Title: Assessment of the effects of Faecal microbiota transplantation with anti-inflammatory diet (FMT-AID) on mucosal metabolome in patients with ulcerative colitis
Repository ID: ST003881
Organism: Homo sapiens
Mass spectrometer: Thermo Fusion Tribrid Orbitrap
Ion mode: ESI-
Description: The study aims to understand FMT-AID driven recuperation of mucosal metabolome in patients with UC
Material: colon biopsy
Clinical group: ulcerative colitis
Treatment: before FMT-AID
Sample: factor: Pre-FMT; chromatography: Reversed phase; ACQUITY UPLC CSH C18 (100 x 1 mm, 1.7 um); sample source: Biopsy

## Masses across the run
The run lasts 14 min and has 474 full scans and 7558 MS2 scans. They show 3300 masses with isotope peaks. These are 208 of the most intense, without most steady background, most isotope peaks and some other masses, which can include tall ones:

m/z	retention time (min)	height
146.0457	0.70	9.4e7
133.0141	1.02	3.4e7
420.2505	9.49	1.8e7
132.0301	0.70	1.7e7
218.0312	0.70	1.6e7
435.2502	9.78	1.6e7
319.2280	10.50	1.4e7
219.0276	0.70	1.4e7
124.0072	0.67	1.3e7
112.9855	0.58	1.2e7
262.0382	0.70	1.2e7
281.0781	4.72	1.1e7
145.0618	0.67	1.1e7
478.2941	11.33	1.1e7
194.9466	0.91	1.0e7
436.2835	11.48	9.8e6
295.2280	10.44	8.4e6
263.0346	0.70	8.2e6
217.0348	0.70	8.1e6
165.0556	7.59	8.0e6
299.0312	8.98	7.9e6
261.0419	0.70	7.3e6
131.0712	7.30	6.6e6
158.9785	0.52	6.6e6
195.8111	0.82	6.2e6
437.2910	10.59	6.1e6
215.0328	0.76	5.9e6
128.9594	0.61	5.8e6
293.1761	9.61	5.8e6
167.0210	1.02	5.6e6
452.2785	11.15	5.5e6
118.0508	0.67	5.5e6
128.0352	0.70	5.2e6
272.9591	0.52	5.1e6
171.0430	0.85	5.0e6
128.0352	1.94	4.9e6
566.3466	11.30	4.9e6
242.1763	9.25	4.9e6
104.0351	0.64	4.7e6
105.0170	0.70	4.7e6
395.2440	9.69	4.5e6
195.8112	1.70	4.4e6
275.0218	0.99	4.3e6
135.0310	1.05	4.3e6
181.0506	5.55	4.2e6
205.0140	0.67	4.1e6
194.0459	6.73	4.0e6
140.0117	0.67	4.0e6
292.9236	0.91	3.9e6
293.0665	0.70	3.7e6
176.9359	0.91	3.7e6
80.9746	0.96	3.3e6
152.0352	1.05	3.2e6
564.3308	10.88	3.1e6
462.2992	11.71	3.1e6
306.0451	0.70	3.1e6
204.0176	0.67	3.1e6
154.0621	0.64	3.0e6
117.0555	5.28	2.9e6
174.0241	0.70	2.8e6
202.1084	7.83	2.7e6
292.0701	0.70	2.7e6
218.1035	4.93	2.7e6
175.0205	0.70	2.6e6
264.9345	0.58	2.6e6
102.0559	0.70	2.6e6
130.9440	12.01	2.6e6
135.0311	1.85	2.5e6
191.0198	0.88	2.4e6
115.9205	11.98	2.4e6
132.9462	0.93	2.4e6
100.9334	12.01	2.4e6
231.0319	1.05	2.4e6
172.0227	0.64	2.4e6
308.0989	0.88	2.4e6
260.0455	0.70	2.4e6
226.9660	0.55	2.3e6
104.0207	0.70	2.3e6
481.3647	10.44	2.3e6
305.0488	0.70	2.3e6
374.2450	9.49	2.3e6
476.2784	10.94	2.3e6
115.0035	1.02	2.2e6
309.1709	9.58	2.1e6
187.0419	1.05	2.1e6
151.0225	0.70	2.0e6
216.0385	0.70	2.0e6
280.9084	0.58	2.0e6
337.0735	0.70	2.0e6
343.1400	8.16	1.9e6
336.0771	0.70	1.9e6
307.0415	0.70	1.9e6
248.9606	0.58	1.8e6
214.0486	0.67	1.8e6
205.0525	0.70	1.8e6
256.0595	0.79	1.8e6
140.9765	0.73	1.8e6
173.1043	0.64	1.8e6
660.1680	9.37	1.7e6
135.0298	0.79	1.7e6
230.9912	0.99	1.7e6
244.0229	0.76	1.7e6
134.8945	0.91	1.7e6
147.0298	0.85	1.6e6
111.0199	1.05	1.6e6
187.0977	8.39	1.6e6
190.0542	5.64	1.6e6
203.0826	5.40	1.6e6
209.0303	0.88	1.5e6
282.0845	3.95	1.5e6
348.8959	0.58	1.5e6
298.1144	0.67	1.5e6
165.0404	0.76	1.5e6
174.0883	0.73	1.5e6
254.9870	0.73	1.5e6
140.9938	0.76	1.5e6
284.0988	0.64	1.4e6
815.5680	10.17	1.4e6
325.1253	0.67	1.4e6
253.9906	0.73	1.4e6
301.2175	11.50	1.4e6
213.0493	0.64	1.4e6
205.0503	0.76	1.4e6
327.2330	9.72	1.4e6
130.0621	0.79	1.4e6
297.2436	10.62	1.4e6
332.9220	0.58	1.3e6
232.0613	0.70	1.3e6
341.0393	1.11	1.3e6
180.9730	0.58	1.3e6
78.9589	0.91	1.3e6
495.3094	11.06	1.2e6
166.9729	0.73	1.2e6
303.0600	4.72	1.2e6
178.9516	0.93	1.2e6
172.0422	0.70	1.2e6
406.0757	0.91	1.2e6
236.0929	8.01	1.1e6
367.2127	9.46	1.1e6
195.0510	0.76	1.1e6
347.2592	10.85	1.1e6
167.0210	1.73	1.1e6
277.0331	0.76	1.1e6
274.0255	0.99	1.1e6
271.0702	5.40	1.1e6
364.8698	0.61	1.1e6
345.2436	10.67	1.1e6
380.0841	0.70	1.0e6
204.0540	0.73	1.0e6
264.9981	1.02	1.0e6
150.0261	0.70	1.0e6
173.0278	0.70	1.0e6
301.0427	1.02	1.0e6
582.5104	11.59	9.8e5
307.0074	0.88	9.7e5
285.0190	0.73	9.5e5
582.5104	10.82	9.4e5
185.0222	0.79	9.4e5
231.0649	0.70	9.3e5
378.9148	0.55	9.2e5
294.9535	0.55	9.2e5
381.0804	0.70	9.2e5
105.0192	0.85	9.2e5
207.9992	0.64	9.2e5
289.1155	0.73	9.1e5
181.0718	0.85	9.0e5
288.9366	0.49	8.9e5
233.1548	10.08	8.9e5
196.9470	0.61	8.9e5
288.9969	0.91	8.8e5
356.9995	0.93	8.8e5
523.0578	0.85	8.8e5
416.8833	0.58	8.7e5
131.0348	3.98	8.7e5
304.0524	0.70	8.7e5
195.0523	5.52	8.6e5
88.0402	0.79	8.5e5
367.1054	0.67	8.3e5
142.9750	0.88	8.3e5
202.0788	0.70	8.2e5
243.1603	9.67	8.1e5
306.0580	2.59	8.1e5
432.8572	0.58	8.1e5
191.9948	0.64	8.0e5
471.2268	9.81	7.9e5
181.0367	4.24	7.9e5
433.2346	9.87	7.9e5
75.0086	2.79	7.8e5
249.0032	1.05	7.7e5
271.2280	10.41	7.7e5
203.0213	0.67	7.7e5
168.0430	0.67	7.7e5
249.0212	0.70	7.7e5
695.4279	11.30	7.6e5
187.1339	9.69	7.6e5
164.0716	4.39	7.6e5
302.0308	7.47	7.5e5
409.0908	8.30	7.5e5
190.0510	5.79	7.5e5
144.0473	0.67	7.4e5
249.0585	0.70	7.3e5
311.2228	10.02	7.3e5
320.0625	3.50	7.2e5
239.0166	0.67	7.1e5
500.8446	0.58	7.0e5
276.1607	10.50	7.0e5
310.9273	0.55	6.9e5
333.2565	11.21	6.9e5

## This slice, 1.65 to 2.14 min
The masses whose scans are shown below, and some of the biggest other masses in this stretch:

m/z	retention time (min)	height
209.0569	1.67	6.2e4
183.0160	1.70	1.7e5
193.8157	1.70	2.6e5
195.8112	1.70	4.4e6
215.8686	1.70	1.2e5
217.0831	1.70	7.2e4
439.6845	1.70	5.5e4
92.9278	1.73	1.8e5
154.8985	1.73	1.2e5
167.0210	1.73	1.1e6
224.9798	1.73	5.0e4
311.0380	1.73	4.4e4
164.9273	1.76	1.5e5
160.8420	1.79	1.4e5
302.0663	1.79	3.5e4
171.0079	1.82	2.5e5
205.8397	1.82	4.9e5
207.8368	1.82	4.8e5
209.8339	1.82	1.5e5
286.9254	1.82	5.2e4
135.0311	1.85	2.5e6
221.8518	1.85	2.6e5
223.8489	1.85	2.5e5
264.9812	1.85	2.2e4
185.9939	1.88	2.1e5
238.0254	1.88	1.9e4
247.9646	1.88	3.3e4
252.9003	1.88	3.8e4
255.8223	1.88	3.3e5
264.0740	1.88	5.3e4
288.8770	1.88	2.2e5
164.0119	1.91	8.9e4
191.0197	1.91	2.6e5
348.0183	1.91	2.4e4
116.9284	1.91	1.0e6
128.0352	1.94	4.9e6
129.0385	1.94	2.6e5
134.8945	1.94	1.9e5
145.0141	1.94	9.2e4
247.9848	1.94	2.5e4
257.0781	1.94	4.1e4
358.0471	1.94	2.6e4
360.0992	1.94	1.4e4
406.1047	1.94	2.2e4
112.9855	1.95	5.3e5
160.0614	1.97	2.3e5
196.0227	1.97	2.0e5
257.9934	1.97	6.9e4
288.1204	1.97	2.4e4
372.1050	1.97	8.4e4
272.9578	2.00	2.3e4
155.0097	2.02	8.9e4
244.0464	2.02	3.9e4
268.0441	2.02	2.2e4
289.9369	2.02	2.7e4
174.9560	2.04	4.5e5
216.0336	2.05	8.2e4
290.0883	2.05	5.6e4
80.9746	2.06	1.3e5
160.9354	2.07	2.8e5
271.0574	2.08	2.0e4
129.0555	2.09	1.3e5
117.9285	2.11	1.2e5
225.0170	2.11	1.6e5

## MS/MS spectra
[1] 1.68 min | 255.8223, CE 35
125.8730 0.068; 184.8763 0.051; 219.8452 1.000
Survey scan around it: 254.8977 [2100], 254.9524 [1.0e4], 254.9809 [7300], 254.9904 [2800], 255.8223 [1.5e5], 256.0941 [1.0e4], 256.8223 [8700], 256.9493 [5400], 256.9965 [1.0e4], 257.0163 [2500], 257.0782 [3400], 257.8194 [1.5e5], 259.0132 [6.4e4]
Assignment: Reads as inorganic or metal-containing ion. This scan alone may not settle the call.

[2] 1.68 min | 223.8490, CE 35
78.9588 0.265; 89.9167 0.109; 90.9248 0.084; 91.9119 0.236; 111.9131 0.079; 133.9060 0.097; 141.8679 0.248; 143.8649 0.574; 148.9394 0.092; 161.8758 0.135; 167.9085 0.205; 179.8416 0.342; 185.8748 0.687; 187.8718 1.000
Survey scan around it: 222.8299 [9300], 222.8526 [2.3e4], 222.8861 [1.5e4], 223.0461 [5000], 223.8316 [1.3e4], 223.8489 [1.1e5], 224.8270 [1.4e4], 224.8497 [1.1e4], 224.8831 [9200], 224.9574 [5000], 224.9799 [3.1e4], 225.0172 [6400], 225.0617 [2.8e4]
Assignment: Reads as inorganic or metal-containing ion.

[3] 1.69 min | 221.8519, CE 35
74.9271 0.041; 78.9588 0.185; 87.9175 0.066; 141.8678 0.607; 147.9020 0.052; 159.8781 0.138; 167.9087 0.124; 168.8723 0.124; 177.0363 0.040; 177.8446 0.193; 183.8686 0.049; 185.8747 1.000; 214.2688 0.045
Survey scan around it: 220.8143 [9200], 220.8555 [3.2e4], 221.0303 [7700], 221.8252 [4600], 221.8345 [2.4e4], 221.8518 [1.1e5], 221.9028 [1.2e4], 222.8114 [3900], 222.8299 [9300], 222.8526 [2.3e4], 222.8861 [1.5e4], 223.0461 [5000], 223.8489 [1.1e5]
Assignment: Reads as inorganic or metal-containing ion.

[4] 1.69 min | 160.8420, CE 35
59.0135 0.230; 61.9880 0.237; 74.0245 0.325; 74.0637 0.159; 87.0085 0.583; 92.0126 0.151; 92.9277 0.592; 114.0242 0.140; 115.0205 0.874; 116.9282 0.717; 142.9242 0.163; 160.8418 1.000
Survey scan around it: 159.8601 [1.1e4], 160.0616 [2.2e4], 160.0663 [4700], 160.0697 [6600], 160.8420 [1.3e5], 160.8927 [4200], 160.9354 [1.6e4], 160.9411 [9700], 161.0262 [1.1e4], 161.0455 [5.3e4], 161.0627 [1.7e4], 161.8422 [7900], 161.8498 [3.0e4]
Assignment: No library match. No formula scored well.

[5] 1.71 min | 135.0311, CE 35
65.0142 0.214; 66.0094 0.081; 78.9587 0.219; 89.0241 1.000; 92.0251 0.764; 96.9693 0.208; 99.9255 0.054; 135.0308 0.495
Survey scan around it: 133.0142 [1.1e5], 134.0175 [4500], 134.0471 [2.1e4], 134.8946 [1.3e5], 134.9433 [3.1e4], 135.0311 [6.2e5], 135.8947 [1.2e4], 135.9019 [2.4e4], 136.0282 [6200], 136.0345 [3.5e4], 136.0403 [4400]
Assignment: Composition C5H3N4O-; not identified further.

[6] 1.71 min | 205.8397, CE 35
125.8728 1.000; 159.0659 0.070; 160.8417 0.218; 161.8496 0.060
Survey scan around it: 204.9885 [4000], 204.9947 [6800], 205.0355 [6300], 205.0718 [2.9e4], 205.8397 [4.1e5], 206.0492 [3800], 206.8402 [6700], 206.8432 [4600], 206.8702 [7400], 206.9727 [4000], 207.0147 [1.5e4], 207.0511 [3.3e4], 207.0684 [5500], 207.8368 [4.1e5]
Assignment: Reads as inorganic or metal-containing ion.

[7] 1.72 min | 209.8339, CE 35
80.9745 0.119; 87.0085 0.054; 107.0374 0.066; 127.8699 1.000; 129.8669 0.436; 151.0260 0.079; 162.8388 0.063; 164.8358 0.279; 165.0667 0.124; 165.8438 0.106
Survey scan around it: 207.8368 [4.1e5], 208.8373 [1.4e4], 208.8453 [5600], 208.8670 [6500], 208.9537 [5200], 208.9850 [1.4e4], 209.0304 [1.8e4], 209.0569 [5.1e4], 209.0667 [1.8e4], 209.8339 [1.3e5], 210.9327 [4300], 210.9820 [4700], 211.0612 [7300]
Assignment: Reads as inorganic or metal-containing ion.

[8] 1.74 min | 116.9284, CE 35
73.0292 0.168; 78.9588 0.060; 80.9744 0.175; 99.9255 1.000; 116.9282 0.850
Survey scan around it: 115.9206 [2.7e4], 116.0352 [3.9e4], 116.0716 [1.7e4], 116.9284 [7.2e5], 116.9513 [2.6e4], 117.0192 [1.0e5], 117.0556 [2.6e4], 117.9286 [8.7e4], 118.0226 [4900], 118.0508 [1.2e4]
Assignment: Reads as inorganic or metal-containing ion.

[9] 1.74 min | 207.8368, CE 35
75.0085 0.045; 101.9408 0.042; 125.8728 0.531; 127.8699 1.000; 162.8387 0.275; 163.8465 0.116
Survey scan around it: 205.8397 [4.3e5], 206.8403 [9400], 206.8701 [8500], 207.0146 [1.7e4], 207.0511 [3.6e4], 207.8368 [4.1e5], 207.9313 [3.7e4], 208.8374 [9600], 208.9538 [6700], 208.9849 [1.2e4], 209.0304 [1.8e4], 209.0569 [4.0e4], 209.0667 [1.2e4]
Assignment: Reads as inorganic or metal-containing ion.

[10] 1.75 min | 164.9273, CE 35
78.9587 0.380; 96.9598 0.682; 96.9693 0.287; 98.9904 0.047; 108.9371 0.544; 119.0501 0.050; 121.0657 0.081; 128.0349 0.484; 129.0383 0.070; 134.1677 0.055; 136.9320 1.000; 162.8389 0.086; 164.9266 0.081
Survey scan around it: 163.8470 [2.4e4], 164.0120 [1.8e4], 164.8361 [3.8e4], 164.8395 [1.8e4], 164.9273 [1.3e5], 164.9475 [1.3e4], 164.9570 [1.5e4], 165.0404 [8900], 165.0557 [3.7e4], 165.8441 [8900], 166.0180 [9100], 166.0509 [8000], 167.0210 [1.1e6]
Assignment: Reads as inorganic or metal-containing ion. The spectrum may be mixed.

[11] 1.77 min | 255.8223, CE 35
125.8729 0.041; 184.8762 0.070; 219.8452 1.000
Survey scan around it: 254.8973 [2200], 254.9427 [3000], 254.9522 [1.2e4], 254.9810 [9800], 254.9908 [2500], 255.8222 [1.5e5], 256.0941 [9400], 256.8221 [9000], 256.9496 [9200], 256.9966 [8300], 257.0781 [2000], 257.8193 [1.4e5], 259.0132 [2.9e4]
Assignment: Reads as inorganic or metal-containing ion. This scan alone may not settle the call.

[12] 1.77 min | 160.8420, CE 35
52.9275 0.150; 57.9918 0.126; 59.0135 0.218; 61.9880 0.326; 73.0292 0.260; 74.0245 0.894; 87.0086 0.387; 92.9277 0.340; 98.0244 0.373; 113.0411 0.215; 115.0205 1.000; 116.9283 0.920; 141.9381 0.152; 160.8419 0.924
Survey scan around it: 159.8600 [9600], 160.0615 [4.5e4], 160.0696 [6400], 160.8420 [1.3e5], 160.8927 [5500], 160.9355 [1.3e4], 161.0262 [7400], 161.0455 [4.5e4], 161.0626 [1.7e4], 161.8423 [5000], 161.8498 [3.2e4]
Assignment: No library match. No formula scored well.

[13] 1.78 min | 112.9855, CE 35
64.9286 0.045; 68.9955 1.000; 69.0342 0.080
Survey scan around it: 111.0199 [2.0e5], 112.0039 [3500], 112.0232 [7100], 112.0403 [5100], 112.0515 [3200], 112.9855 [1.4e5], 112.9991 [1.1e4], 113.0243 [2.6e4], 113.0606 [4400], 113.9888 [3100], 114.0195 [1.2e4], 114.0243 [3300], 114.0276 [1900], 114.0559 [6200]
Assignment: Likely Trifluoroacetic acid, O=C(O)C(F)(F)F (C2HF3O2, [M-H]-).
Candidates for C2HF3O2 [M-H]-, with the chance of each:
- 0.79 Trifluoroacetic acid, O=C(O)C(F)(F)F
- 0.21 other
Peak formulas, by exact mass:
- 68.9955 CF3- (CO2 lost)

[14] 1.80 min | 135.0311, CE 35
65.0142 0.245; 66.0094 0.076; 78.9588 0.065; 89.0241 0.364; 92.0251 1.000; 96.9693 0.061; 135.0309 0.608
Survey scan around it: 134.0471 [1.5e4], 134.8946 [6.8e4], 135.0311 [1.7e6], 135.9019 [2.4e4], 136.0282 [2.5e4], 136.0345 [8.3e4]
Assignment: Composition C5H3N4O-; not identified further.
Peak formulas, by exact mass:
- 135.0309 C5H3N4O- precursor
- 92.0251 C4H2N3- (HNCO lost)
- 65.0142 C3HN2- (C2H2N2O lost)

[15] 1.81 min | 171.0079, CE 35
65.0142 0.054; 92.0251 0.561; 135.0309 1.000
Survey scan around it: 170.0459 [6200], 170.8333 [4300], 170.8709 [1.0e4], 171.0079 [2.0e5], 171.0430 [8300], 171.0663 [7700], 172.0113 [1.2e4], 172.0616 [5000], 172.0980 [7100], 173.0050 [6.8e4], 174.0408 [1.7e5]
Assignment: Composition C5H4ClN4O-; not identified further.
Peak formulas, by exact mass:
- 135.0309 C5H3N4O- (HCl lost)
- 92.0251 C4H2N3- (CH2ClNO lost)
- 65.0142 C3HN2-

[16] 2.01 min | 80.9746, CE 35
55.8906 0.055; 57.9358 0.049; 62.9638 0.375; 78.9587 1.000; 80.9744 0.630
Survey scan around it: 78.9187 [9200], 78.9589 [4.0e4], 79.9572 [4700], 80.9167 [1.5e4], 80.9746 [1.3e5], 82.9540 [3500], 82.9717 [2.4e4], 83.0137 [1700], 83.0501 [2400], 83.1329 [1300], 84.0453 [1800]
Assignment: Composition H2O3P-; not identified further. May be an in-source fragment.

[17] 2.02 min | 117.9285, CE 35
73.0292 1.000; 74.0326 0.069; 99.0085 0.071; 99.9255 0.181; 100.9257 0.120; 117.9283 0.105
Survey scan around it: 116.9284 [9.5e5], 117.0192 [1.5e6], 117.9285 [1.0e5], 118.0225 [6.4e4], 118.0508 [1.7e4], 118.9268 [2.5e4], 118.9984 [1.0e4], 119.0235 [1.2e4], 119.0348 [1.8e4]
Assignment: Reads as inorganic or metal-containing ion. This scan alone may not settle the call.

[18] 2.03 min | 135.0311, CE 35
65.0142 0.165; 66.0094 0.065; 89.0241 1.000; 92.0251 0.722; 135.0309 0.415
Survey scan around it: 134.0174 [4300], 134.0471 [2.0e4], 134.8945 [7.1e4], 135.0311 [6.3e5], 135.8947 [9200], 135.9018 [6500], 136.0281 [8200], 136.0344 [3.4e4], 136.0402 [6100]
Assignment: Composition C5H3N4O-; not identified further.

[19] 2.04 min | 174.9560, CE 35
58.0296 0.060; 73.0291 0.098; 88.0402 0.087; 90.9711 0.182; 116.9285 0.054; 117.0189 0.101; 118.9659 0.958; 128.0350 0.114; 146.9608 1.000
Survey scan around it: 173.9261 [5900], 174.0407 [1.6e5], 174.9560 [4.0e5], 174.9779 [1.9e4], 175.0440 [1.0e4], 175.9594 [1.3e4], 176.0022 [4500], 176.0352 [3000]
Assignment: Probably not a sample metabolite as such: calcium adduct ion, CaC3H3O6-.

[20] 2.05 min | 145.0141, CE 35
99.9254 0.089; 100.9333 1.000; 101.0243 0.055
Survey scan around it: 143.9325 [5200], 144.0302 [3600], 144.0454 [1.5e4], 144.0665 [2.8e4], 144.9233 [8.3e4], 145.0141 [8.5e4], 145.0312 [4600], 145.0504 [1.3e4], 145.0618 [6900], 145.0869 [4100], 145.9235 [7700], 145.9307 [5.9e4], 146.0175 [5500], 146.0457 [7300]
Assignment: Composition C5H5O5-; not identified further. Some main peaks are unassigned, so the spectrum may be mixed. The spectrum may be mixed.

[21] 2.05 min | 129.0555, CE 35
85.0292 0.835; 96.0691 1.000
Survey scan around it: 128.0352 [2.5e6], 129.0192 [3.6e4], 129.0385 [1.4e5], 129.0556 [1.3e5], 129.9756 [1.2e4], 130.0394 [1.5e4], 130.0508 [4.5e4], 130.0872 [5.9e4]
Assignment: Composition C6H9O3-; not identified further. This scan alone may not settle the call. The spectrum may be mixed.

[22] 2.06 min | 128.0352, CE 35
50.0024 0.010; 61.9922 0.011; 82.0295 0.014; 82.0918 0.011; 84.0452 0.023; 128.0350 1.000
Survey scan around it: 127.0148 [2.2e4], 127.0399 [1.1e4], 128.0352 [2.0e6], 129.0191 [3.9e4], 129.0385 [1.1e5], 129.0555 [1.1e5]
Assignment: Composition C5H6NO3-; not identified further.
Peak formulas, by exact mass:
- 128.0350 C5H6NO3- precursor
- 84.0452 C4H6NO- (CO2 lost)
- 82.0295 C4H4NO- (CH2O2 lost)

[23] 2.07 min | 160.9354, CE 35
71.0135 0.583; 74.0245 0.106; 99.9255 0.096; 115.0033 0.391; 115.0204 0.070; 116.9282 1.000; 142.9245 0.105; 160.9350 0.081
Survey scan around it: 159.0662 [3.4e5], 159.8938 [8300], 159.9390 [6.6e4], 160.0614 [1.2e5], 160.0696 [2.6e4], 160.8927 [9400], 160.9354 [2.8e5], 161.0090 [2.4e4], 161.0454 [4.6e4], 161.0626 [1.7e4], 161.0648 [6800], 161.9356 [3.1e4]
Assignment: Probably not a sample metabolite as such: iron adduct ion, FeCH3N3OS-.

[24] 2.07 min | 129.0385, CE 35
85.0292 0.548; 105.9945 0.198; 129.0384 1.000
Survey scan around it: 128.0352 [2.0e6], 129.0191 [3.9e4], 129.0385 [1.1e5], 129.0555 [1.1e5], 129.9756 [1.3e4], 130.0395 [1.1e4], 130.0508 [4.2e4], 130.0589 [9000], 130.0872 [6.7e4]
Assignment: Tentative composition C5H6NO3-. What was isolated is the M+1 isotope of that ion. The spectrum may be mixed.

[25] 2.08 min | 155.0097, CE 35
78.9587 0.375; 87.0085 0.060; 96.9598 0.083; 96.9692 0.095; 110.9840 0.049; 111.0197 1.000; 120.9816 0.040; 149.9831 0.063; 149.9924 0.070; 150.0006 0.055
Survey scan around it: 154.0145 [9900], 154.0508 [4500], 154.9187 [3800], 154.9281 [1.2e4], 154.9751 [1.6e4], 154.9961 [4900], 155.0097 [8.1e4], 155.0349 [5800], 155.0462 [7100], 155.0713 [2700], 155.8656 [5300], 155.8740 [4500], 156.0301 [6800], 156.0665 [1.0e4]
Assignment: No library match. No formula scored well. Mass differences fit CO2 to 111.0197.

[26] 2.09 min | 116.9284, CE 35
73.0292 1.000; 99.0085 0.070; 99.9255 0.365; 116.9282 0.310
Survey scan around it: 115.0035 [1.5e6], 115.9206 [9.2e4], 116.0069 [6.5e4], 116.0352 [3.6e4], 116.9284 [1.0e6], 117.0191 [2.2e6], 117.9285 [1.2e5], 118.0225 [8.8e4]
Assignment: Reads as inorganic or metal-containing ion. This scan alone may not settle the call. The spectrum may be mixed.

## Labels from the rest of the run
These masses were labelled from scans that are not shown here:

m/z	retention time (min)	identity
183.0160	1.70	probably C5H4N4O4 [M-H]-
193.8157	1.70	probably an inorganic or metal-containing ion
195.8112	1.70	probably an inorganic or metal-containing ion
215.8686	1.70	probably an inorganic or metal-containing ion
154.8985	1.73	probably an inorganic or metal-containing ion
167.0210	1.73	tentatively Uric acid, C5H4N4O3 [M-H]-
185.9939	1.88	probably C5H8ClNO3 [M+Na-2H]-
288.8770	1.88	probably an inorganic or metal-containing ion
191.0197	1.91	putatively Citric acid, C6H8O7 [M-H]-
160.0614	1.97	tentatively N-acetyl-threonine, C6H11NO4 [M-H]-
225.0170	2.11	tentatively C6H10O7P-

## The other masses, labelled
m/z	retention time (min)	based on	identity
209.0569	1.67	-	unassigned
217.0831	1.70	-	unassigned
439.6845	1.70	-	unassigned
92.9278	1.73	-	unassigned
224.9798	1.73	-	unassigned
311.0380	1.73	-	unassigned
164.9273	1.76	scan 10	probably an inorganic or metal-containing ion
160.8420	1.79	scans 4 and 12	unassigned
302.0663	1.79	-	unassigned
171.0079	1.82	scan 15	C5H4ClN4O-
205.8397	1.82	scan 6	probably an inorganic or metal-containing ion
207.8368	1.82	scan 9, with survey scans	probably an isotope peak of 205.8397
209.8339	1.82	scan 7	probably an inorganic or metal-containing ion
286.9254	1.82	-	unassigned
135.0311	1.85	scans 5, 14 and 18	probably C5H3N4O-
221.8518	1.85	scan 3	probably an inorganic or metal-containing ion
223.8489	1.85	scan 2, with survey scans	probably an isotope peak of 221.8518
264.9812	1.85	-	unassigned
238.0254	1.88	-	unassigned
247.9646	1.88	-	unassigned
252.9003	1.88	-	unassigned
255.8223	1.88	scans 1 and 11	probably an inorganic or metal-containing ion
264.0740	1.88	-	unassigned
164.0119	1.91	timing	probably [M-H]- of the molecule that gives 185.9939 (C5H8ClNO3)
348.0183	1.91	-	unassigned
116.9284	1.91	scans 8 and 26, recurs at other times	probably an inorganic or metal-containing ion (perhaps background, or a peak's tail)
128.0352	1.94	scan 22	C5H6NO3-, which with 196.0227 and 257.0781 fits [M-H]- of C5H7NO3
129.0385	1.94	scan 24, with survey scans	probably an isotope peak of 128.0352
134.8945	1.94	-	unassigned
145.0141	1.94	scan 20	probably C5H5O5- (the spectrum may be mixed)
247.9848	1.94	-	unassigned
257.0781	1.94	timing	probably [2M-H]- of the molecule that gives 128.0352 (C5H7NO3)
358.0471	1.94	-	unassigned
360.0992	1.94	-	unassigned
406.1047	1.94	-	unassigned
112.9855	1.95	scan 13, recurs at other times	likely Trifluoroacetic acid, C2HF3O2 [M-H]-, usually a lab contaminant (perhaps background, or a peak's tail)
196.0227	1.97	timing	probably [M-H+HCOONa]- of the molecule that gives 128.0352 (C5H7NO3)
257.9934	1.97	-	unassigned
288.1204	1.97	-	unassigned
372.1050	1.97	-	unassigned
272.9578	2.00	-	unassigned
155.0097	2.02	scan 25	unassigned
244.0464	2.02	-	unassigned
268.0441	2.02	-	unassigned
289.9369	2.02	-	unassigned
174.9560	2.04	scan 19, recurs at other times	probably a calcium adduct ion (perhaps background, or a peak's tail)
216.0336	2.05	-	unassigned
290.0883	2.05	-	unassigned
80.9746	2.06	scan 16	probably H2O3P-
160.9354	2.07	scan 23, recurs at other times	probably an iron adduct ion (perhaps background, or a peak's tail)
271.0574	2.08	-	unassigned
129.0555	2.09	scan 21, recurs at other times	probably C6H9O3- (the spectrum may be mixed) (perhaps background, or a peak's tail)
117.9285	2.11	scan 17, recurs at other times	probably an inorganic or metal-containing ion (perhaps background, or a peak's tail)

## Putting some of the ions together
- At 1.88 min, 2 masses probably come from one molecule, C5H8ClNO3: 185.9939 [M+Na-2H]- and 164.0119 [M-H]-.
- At 1.94 min, 3 masses probably come from one molecule, C5H7NO3: 128.0352 [M-H]-, 196.0227 [M-H+HCOONa]- and 257.0781 [2M-H]-.